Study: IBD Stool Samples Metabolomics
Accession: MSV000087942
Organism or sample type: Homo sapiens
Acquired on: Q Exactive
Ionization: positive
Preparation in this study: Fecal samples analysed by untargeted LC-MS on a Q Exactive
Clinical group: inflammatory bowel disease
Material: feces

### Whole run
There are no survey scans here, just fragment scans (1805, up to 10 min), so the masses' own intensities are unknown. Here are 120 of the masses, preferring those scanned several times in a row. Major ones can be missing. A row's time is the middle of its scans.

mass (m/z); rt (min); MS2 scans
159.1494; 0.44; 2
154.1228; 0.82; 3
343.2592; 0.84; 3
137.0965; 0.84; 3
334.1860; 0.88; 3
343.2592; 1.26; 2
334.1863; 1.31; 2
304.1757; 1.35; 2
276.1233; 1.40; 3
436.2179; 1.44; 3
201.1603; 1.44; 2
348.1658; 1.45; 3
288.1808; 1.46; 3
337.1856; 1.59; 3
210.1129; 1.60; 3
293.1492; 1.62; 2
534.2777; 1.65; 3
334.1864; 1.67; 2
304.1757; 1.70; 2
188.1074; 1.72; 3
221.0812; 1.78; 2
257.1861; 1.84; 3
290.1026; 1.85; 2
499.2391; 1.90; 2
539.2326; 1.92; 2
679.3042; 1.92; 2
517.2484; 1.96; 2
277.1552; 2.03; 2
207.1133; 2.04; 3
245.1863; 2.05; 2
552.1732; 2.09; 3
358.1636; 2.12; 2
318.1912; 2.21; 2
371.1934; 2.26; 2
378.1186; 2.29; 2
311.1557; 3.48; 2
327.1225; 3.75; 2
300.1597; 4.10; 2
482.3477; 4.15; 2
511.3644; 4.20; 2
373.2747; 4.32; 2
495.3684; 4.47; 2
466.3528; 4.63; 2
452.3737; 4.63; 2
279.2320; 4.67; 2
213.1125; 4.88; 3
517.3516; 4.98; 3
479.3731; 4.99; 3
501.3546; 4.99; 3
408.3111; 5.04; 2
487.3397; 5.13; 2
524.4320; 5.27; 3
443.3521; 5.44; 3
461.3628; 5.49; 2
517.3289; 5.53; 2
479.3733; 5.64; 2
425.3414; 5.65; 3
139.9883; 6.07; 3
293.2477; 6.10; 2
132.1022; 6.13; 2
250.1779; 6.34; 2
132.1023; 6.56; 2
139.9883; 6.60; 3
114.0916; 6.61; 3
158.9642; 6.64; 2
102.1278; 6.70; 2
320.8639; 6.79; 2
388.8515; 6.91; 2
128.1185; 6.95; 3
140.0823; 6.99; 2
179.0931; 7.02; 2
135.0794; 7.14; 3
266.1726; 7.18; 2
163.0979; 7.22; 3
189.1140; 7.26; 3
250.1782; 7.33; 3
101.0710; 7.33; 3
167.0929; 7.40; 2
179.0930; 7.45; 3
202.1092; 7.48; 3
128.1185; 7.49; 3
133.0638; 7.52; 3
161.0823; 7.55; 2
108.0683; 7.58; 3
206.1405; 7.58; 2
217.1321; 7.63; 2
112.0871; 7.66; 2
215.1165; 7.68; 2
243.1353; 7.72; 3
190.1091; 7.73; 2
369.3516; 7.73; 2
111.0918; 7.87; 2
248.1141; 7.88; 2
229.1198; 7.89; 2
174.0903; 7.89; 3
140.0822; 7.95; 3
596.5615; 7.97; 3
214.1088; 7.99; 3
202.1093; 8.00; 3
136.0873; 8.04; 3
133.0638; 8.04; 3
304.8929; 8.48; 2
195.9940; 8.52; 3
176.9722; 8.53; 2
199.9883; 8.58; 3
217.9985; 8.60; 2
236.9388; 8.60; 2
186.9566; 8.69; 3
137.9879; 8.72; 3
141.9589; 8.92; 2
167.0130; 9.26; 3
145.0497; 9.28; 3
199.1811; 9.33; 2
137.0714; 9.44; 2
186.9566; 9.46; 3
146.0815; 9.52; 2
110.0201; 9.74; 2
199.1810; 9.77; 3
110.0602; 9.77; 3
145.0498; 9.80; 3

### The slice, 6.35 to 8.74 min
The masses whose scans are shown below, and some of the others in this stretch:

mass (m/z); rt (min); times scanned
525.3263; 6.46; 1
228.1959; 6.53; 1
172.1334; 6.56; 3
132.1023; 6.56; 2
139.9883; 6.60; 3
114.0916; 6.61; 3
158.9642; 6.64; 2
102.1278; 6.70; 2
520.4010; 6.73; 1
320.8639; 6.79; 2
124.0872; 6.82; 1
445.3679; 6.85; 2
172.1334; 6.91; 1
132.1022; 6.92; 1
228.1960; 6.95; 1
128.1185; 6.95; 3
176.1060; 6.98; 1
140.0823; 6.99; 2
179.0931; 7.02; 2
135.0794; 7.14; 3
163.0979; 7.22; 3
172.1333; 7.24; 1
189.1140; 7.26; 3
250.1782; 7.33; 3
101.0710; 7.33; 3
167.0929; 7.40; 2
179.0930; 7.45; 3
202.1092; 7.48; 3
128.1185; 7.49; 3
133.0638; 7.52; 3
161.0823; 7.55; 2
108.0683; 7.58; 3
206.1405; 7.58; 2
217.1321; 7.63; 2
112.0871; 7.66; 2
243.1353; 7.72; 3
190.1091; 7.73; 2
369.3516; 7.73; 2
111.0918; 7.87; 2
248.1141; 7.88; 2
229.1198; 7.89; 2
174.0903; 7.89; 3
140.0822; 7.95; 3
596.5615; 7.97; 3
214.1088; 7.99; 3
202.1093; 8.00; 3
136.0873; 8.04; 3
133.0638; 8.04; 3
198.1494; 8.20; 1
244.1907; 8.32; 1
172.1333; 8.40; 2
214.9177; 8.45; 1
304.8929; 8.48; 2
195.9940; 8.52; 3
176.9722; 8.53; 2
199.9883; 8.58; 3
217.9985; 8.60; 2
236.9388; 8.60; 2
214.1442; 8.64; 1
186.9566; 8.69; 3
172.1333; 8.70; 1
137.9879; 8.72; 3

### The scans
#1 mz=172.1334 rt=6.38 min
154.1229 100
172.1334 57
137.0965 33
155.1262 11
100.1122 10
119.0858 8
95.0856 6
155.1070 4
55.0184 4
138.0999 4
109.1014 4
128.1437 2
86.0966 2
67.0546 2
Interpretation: Neutral formula C9H17NO2 ([M+H]+); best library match gabapentin, SMILES NCC1(CC(=O)O)CCCCC1. Class: Organic acids and derivatives / Carboxylic acids and derivatives.
Peak formulas, by exact mass:
  m/z 172.1334 precursor
  m/z 155.1070 C9H15O2+ (NH3 lost)
  m/z 154.1229 C9H16NO+ (H2O lost)
  m/z 137.0965 C9H13O+ (H2O + NH3 lost)
  m/z 119.0858 C9H11+ (2 H2O + NH3 lost)
  m/z 109.1014 C8H13+ (CH5NO2 lost)
  m/z 95.0856 C7H11+ (C2H7NO2 lost)
  m/z 67.0546 C5H7+
  m/z 55.0184 C3H3O+

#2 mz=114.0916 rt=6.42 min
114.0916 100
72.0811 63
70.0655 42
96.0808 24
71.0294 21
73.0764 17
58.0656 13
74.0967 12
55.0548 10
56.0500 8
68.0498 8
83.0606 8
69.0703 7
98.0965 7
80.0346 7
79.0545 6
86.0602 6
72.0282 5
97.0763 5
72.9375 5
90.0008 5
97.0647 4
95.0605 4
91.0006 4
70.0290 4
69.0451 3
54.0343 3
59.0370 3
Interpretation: Ion formula C6H12NO+; adduct and structure open. Estimated probability 1.00.
Peak formulas, by exact mass:
  m/z 114.0916 precursor
  m/z 97.0647 C6H9O+ (NH3 lost)
  m/z 96.0808 C6H10N+ (H2O lost)
  m/z 86.0602 C4H8NO+ (C2H4 lost)
  m/z 79.0545 C6H7+ (H2O + NH3 lost)
  m/z 72.0811 C4H10N+ (C2H2O lost)
  m/z 70.0655 C4H8N+ (C2H4O lost)
  m/z 70.0290 C3H4NO+ (C3H8 lost)
  m/z 69.0703 C5H9+ (CH3NO lost)
  m/z 68.0498 C4H6N+ (C2H6O lost)
  m/z 58.0656 C3H8N+ (C3H4O lost)
  m/z 56.0500 C3H6N+ (C3H6O lost)
  m/z 55.0548 C4H7+ (C2H5NO lost)
  m/z 54.0343 C3H4N+ (C3H8O lost)

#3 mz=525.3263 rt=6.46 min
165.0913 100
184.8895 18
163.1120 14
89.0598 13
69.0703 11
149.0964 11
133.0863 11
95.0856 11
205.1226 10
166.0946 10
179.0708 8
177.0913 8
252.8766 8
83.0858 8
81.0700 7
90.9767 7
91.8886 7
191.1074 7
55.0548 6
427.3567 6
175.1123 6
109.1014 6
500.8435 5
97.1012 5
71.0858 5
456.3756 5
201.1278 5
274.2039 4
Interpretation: Fragments with one fitting formula: 163.1120 C11H15O+, 149.0964 C10H13O+, 133.0863 C6H13O3+, 109.1014 C8H13+, 97.1012 C7H13+, 95.0856 C7H11+, 89.0598 C4H9O2+, 83.0858 C6H11+, 81.0700 C6H9+, 71.0858 C5H11+, 69.0703 C5H9+, 55.0548 C4H7+. Tentative formulas, best first: C25H49O11+, score 0.11.

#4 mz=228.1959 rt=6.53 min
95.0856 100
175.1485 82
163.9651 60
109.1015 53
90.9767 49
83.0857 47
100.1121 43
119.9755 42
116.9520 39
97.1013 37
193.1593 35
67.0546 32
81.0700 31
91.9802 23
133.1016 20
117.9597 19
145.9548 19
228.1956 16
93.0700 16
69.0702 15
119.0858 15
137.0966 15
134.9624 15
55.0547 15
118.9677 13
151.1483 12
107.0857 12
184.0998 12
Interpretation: Ion formula C13H26NO2+; adduct and structure open. Estimated probability 0.99.
Peak formulas, by exact mass:
  m/z 228.1956 precursor
  m/z 193.1593 C13H21O+ (H2O + NH3 lost)
  m/z 175.1485 C13H19+ (2 H2O + NH3 lost)
  m/z 151.1483 C11H19+ (C2H7NO2 lost)
  m/z 133.1016 C10H13+
  m/z 119.0858 C9H11+
  m/z 109.1015 C8H13+
  m/z 107.0857 C8H11+
  m/z 100.1121 C6H14N+
  m/z 97.1013 C7H13+
  m/z 95.0856 C7H11+
  m/z 93.0700 C7H9+
  m/z 83.0857 C6H11+
  m/z 81.0700 C6H9+
  m/z 69.0702 C5H9+
  m/z 67.0546 C5H7+
  m/z 55.0547 C4H7+

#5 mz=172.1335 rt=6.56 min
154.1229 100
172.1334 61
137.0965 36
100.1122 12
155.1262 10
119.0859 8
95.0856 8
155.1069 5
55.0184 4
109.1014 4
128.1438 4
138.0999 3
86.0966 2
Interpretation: Neutral formula C9H17NO2 ([M+H]+); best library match gabapentin, SMILES C1CCCC(CN)(CC(=O)O)C1. Compound class: Carboxylic acids and derivatives.
Peak formulas, by exact mass:
  m/z 172.1334 precursor
  m/z 155.1069 C9H15O2+ (NH3 lost)
  m/z 154.1229 C9H16NO+ (H2O lost)
  m/z 137.0965 C9H13O+ (H2O + NH3 lost)
  m/z 119.0859 C9H11+ (2 H2O + NH3 lost)
  m/z 109.1014 C8H13+ (CH5NO2 lost)
  m/z 95.0856 C7H11+ (C2H7NO2 lost)
  m/z 55.0184 C3H3O+

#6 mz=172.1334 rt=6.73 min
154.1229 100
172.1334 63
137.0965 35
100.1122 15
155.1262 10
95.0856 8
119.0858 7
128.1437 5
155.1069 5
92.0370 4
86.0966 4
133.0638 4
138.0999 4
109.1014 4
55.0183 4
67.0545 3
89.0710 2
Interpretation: C9H17NO2, seen as [M+H]+. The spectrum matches gabapentin, NCC1(CC(=O)O)CCCCC1 (MSI level 2). Class: Carboxylic acids and derivatives.
Peak formulas, by exact mass:
  m/z 172.1334 precursor
  m/z 155.1069 C9H15O2+ (NH3 lost)
  m/z 154.1229 C9H16NO+ (H2O lost)
  m/z 137.0965 C9H13O+ (H2O + NH3 lost)
  m/z 119.0858 C9H11+ (2 H2O + NH3 lost)
  m/z 109.1014 C8H13+ (CH5NO2 lost)
  m/z 95.0856 C7H11+ (C2H7NO2 lost)
  m/z 67.0545 C5H7+
  m/z 55.0183 C3H3O+

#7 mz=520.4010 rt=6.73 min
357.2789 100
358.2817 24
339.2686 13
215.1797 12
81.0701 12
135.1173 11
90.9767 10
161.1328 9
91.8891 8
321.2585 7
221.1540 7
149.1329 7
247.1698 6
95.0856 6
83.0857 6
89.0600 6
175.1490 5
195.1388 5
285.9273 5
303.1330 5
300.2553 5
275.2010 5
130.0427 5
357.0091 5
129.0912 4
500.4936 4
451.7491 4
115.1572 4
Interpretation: Tentative composition C31H54NO5+. Estimated probability 0.71.
Peak formulas, by exact mass:
  m/z 357.2789 C24H37O2+
  m/z 275.2010 C18H27O2+
  m/z 247.1698 C16H23O2+
  m/z 221.1540 C14H21O2+
  m/z 215.1797 C16H23+
  m/z 195.1388 C12H19O2+
  m/z 175.1490 C13H19+
  m/z 161.1328 C12H17+
  m/z 149.1329 C11H17+
  m/z 135.1173 C10H15+
  m/z 129.0912 C7H13O2+
  m/z 95.0856 C7H11+
  m/z 83.0857 C6H11+
  m/z 81.0701 C6H9+
Candidates for C31H50O5 [M+NH4]+, with the chance of each:
  CC(CCC(=O)O)C1CCC2C3CCC4CC(OC(=O)C5CCCCC5)CCC4(C)C3CC(O)C12C (in silico), p=0.07
  CC(CCC(=O)O)C1CCC2C3C(O)CC4CC(OC(=O)C5CCCCC5)CCC4(C)C3CCC12C (in silico), p=0.05
  not listed, p=0.88

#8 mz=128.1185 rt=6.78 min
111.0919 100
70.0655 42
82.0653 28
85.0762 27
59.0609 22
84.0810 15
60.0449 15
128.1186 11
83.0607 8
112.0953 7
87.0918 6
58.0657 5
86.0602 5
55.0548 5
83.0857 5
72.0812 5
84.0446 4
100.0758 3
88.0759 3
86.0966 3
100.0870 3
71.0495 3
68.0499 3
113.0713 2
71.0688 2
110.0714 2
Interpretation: Ion formula C6H14N3+; adduct and structure open. Estimated probability 1.00.
Peak formulas, by exact mass:
  m/z 128.1186 precursor
  m/z 111.0919 C6H11N2+ (NH3 lost)
  m/z 87.0918 C4H11N2+ (C2H3N lost)
  m/z 85.0762 C4H9N2+ (C2H5N lost)
  m/z 84.0810 C5H10N+ (CH4N2 lost)
  m/z 83.0607 C4H7N2+ (C2H7N lost)
  m/z 82.0653 C5H8N+ (CH6N2 lost)
  m/z 72.0812 C4H10N+ (C2H4N2 lost)
  m/z 70.0655 C4H8N+ (C2H6N2 lost)
  m/z 59.0609 C2H7N2+ (C4H7N lost)
  m/z 58.0657 C3H8N+ (C3H6N2 lost)
  m/z 55.0548 C4H7+ (C2H7N3 lost)
Candidates for C6H13N3 [M+H]+, with the chance of each:
  2-(2-methyl-4,5-dihydroimidazol-1-yl)ethanamine, CC1=NCCN1CCN, p=0.10
  not listed, p=0.90

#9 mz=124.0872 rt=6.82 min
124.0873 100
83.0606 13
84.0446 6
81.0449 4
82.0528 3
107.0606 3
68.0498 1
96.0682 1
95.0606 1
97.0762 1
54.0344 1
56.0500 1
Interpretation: Ion formula C6H10N3+; adduct and structure open. Estimated probability 1.00.
Peak formulas, by exact mass:
  m/z 124.0873 precursor
  m/z 107.0606 C6H7N2+ (NH3 lost)
  m/z 97.0762 C5H9N2+ (HCN lost)
  m/z 95.0606 C5H7N2+ (CH3N lost)
  m/z 83.0606 C4H7N2+ (C2H3N lost)
  m/z 81.0449 C4H5N2+ (C2H5N lost)
  m/z 68.0498 C4H6N+ (C2H4N2 lost)
  m/z 56.0500 C3H6N+ (C3H4N2 lost)
  m/z 54.0344 C3H4N+ (C3H6N2 lost)

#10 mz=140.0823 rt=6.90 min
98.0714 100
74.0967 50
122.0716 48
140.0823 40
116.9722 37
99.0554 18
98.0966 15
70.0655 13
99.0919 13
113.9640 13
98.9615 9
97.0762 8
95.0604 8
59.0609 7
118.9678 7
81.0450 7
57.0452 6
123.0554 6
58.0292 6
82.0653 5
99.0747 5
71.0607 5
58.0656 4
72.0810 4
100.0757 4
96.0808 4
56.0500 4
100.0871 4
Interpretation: C6H10N3O+; most likely C6H9N3O as [M+H]+. No structure assigned. Estimated probability 0.91.
Peak formulas, by exact mass:
  m/z 140.0823 precursor
  m/z 123.0554 C6H7N2O+ (NH3 lost)
  m/z 122.0716 C6H8N3+ (H2O lost)
  m/z 100.0757 C5H10NO+ (CN2 lost)
  m/z 99.0554 C4H7N2O+ (C2H3N lost)
  m/z 98.0714 C4H8N3+ (C2H2O lost)
  m/z 97.0762 C5H9N2+ (HNCO lost)
  m/z 95.0604 C5H7N2+ (CH3NO lost)
  m/z 82.0653 C5H8N+ (CH2N2O lost)
  m/z 81.0450 C4H5N2+ (C2H5NO lost)
  m/z 72.0810 C4H10N+ (C2N2O lost)
  m/z 71.0607 C3H7N2+ (C3H3NO lost)
  m/z 70.0655 C4H8N+ (C2H2N2O lost)
  m/z 59.0609 C2H7N2+ (C4H3NO lost)
  m/z 58.0656 C3H8N+ (C3H2N2O lost)
  m/z 58.0292 C2H4NO+ (C4H6N2 lost)
  m/z 57.0452 C2H5N2+ (C4H5NO lost)
  m/z 56.0500 C3H6N+ (C3H4N2O lost)

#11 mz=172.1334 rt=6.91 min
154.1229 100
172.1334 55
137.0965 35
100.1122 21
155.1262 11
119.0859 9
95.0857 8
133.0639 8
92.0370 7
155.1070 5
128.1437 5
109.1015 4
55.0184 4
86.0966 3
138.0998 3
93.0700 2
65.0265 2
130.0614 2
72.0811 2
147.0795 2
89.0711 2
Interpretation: [M+H]+ of C9H17NO2. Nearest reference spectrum gabapentin, NCC1(CC(=O)O)CCCCC1; the fit is partial, so an isomer is as likely. Belongs to Organic acids and derivatives > Carboxylic acids and derivatives.
Peak formulas, by exact mass:
  m/z 172.1334 precursor
  m/z 155.1070 C9H15O2+ (NH3 lost)
  m/z 154.1229 C9H16NO+ (H2O lost)
  m/z 137.0965 C9H13O+ (H2O + NH3 lost)
  m/z 119.0859 C9H11+ (2 H2O + NH3 lost)
  m/z 109.1015 C8H13+ (CH5NO2 lost)
  m/z 95.0857 C7H11+ (C2H7NO2 lost)
  m/z 93.0700 C7H9+
  m/z 55.0184 C3H3O+

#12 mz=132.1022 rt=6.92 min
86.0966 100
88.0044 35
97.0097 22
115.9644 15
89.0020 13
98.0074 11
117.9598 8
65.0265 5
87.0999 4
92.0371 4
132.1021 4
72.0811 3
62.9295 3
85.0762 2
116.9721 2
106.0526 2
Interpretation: C6H14NO2+; most likely C6H13NO2 as [M+H]+. No structure assigned. Estimated probability 0.97. Likely class: Carboxylic acids and derivatives.
Peak formulas, by exact mass:
  m/z 132.1021 precursor
  m/z 86.0966 C5H12N+ (CH2O2 lost)
Candidates for C6H13NO2 [M+H]+, with the chance of each:
  Leucine, CC(C)CC(N)C(=O)O, p=0.13
  Isoleucine, CCC(C)C(N)C(=O)O, p=0.06
  Norleucine, CCCCC(N)C(=O)O, p=0.04
  not listed, p=0.77

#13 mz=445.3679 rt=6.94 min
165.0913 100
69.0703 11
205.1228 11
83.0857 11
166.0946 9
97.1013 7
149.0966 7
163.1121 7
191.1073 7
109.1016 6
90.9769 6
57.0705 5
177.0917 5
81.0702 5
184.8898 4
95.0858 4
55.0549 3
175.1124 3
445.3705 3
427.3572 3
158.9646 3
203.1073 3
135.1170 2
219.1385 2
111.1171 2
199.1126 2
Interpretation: Ion formula C29H49O3+; adduct and structure open. Estimated probability 1.00. Likely class: Prenol lipids.
Peak formulas, by exact mass:
  m/z 445.3705 precursor
  m/z 205.1228 C13H17O2+
  m/z 191.1073 C12H15O2+
  m/z 177.0917 C11H13O2+
  m/z 165.0913 C10H13O2+
  m/z 163.1121 C11H15O+
  m/z 149.0966 C10H13O+
  m/z 109.1016 C8H13+
  m/z 97.1013 C7H13+
  m/z 83.0857 C6H11+
  m/z 81.0702 C6H9+
  m/z 69.0703 C5H9+
  m/z 57.0705 C4H9+

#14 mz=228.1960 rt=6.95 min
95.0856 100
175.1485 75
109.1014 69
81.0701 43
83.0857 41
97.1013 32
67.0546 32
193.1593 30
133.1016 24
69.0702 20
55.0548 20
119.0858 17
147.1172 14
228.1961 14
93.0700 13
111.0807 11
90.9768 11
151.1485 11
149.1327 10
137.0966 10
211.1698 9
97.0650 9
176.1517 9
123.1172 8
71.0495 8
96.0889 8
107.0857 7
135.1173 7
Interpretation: Ion formula C13H26NO2+; adduct and structure open. Estimated probability 1.00. Likely class: Fatty Acyls.
Peak formulas, by exact mass:
  m/z 228.1961 precursor
  m/z 211.1698 C13H23O2+ (NH3 lost)
  m/z 193.1593 C13H21O+ (H2O + NH3 lost)
  m/z 175.1485 C13H19+ (2 H2O + NH3 lost)
  m/z 151.1485 C11H19+ (C2H7NO2 lost)
  m/z 149.1327 C11H17+
  m/z 147.1172 C11H15+
  m/z 135.1173 C10H15+
  m/z 133.1016 C10H13+
  m/z 123.1172 C9H15+
  m/z 119.0858 C9H11+
  m/z 111.0807 C7H11O+
  m/z 109.1014 C8H13+
  m/z 107.0857 C8H11+
  m/z 97.1013 C7H13+
  m/z 97.0650 C6H9O+
  m/z 95.0856 C7H11+
  m/z 93.0700 C7H9+
  m/z 83.0857 C6H11+
  m/z 81.0701 C6H9+
  m/z 71.0495 C4H7O+
  m/z 69.0702 C5H9+
  m/z 67.0546 C5H7+
  m/z 55.0548 C4H7+

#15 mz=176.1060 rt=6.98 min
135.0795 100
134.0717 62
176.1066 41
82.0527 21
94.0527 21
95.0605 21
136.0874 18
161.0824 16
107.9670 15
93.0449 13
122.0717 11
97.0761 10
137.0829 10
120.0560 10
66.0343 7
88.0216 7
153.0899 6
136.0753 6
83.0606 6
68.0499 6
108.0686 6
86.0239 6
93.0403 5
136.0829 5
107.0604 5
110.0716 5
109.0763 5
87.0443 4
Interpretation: Fragments with one fitting formula: 161.0824 C8H9N4+, 137.0829 C6H9N4+, 136.0874 C7H10N3+, 134.0717 C7H8N3+, 122.0717 C6H8N3+, 120.0560 C6H6N3+, 68.0499 C4H6N+, 66.0343 C4H4N+.

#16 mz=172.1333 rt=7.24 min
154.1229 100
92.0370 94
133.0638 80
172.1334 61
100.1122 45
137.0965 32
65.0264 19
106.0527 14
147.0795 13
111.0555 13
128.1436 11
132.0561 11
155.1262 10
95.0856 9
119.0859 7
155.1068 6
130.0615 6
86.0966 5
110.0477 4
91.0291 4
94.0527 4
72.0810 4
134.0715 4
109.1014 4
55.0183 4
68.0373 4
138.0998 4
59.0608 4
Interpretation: Tentatively gabapentin, NCC1(CC(=O)O)CCCCC1 (C9H17NO2, [M+H]+).

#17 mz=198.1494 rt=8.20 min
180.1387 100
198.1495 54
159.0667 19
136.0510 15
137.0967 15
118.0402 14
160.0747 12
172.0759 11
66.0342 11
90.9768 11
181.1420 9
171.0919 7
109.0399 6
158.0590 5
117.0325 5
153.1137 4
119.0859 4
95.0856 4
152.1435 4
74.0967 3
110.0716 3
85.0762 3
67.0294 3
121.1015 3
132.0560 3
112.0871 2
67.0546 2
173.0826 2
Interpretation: Tentative composition C11H20NO2+. A better scan would help confirm this. Estimated probability 0.90.
Peak formulas, by exact mass:
  m/z 198.1495 precursor
  m/z 180.1387 C11H18NO+ (H2O lost)
  m/z 137.0967 C9H13O+ (C2H7NO lost)
  m/z 119.0859 C9H11+
  m/z 66.0342 C4H4N+

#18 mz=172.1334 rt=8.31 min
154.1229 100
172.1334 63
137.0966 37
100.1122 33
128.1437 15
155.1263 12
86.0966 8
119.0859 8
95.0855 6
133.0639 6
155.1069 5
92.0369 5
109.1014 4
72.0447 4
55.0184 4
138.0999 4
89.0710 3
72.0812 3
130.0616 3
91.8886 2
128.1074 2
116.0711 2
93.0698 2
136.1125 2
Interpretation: [M+H]+ of C9H17NO2. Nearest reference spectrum gabapentin, NCC1(CC(=O)O)CCCCC1; the fit is partial, so an isomer is as likely. Belongs to Organic acids and derivatives / Carboxylic acids and derivatives.
Peak formulas, by exact mass:
  m/z 172.1334 precursor
  m/z 155.1069 C9H15O2+ (NH3 lost)
  m/z 154.1229 C9H16NO+ (H2O lost)
  m/z 137.0966 C9H13O+ (H2O + NH3 lost)
  m/z 136.1125 C9H14N+ (2 H2O lost)
  m/z 119.0859 C9H11+ (2 H2O + NH3 lost)
  m/z 109.1014 C8H13+ (CH5NO2 lost)
  m/z 95.0855 C7H11+ (C2H7NO2 lost)
  m/z 93.0698 C7H9+
  m/z 55.0184 C3H3O+

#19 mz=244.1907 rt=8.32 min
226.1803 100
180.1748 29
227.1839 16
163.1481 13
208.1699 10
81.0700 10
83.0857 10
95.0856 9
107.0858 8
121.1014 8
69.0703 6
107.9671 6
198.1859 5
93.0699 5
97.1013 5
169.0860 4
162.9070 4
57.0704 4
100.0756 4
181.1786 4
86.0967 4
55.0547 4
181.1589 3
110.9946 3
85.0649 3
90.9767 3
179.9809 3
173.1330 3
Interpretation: C13H26NO3+; most likely C13H25NO3 as [M+H]+. No structure assigned. Estimated probability 0.95. Likely class: Fatty Acyls.
Peak formulas, by exact mass:
  m/z 226.1803 C13H24NO2+ (H2O lost)
  m/z 208.1699 C13H22NO+ (2 H2O lost)
  m/z 198.1859 C12H24NO+ (CH2O2 lost)
  m/z 180.1748 C12H22N+ (CH2O2 + H2O lost)
  m/z 163.1481 C12H19+
  m/z 121.1014 C9H13+
  m/z 107.0858 C8H11+
  m/z 100.0756 C5H10NO+
  m/z 97.1013 C7H13+
  m/z 95.0856 C7H11+
  m/z 93.0699 C7H9+
  m/z 83.0857 C6H11+
  m/z 81.0700 C6H9+
  m/z 69.0703 C5H9+
  m/z 57.0704 C4H9+
Candidates for C13H25NO3 [M+H]+, with the chance of each:
  13-amino-13-oxotridecanoic acid, NC(=O)CCCCCCCCCCCC(=O)O (in silico), p=0.21
  not listed, p=0.79

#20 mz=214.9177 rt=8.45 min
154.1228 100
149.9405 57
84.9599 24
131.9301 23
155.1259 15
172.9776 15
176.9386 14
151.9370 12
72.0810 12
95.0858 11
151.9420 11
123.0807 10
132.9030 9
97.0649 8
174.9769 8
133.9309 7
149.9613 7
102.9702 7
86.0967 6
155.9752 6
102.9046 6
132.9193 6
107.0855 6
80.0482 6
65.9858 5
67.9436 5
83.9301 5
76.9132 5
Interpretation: Likely inorganic or metal-containing ion. Estimated probability 0.65.

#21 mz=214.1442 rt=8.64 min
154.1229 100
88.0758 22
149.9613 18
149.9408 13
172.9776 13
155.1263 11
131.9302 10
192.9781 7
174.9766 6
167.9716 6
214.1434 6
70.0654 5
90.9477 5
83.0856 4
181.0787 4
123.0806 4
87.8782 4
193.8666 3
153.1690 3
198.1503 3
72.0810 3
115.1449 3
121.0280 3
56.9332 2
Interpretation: Precursor loses C2H4O2 to 154.1229. Fragments with one fitting formula: 154.1229 C9H16NO+, 88.0758 C4H10NO+, 70.0654 C4H8N+. Tentative formulas, best first: C11H20NO3+, score 0.14.

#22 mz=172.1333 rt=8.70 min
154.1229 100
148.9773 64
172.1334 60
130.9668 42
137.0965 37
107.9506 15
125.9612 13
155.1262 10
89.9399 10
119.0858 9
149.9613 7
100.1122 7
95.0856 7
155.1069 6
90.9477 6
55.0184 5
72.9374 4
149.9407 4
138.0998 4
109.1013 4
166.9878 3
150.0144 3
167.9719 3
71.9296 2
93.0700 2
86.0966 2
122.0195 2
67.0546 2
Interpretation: [M+H]+ of C9H17NO2; probably gabapentin, NCC1(CC(=O)O)CCCCC1 or a near isomer.

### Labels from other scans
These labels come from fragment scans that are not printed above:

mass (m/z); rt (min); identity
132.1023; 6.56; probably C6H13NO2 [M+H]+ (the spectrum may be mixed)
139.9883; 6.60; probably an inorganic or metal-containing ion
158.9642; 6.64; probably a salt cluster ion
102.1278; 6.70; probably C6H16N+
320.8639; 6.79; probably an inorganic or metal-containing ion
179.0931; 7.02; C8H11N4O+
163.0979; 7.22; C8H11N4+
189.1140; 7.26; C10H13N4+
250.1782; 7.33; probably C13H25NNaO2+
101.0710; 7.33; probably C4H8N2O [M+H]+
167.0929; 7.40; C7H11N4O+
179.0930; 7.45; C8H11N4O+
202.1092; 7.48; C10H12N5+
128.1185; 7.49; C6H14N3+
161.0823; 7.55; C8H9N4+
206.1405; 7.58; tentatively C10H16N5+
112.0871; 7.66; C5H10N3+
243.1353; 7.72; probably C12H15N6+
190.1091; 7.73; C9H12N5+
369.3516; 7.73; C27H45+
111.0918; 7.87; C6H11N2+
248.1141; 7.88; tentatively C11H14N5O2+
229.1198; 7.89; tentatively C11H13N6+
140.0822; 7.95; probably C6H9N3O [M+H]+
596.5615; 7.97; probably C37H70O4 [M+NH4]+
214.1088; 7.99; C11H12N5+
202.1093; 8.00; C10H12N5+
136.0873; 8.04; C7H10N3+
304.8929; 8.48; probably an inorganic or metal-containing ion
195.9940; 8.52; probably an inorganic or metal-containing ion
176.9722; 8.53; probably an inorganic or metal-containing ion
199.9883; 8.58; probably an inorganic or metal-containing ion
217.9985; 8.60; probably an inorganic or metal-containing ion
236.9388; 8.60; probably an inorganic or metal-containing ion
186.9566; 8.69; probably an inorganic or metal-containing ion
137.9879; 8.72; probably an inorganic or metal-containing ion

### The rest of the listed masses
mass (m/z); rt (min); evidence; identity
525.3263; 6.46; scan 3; unlabelled
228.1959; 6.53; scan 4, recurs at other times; C13H26NO2+ (perhaps background, or a peak's tail)
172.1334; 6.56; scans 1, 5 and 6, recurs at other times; putatively gabapentin, C9H17NO2 [M+H]+ (perhaps background, or a peak's tail)
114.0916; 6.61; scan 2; C6H12NO+
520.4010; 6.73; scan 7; tentatively C31H54NO5+
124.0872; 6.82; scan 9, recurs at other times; C6H10N3+ (perhaps background, or a peak's tail)
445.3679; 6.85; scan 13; C29H49O3+
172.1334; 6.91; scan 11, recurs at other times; tentatively gabapentin or an isomer, C9H17NO2 [M+H]+ (perhaps background, or a peak's tail)
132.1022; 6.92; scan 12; probably C6H13NO2 [M+H]+
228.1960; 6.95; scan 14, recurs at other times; C13H26NO2+ (perhaps background, or a peak's tail)
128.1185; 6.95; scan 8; C6H14N3+
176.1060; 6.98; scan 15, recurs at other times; unlabelled (perhaps background, or a peak's tail)
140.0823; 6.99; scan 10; probably C6H9N3O [M+H]+
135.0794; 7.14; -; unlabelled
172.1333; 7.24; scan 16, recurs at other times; tentatively gabapentin, C9H17NO2 [M+H]+ (perhaps background, or a peak's tail)
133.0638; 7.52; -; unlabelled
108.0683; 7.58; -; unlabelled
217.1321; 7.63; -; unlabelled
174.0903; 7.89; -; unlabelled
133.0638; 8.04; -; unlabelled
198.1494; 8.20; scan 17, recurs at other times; tentatively C11H20NO2+ (perhaps background, or a peak's tail)
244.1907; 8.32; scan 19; probably C13H25NO3 [M+H]+
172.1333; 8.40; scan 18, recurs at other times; tentatively gabapentin or an isomer, C9H17NO2 [M+H]+ (perhaps background, or a peak's tail)
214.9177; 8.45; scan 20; probably an inorganic or metal-containing ion
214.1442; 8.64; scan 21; unlabelled
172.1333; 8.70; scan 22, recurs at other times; likely gabapentin or an isomer, C9H17NO2 [M+H]+ (perhaps background, or a peak's tail)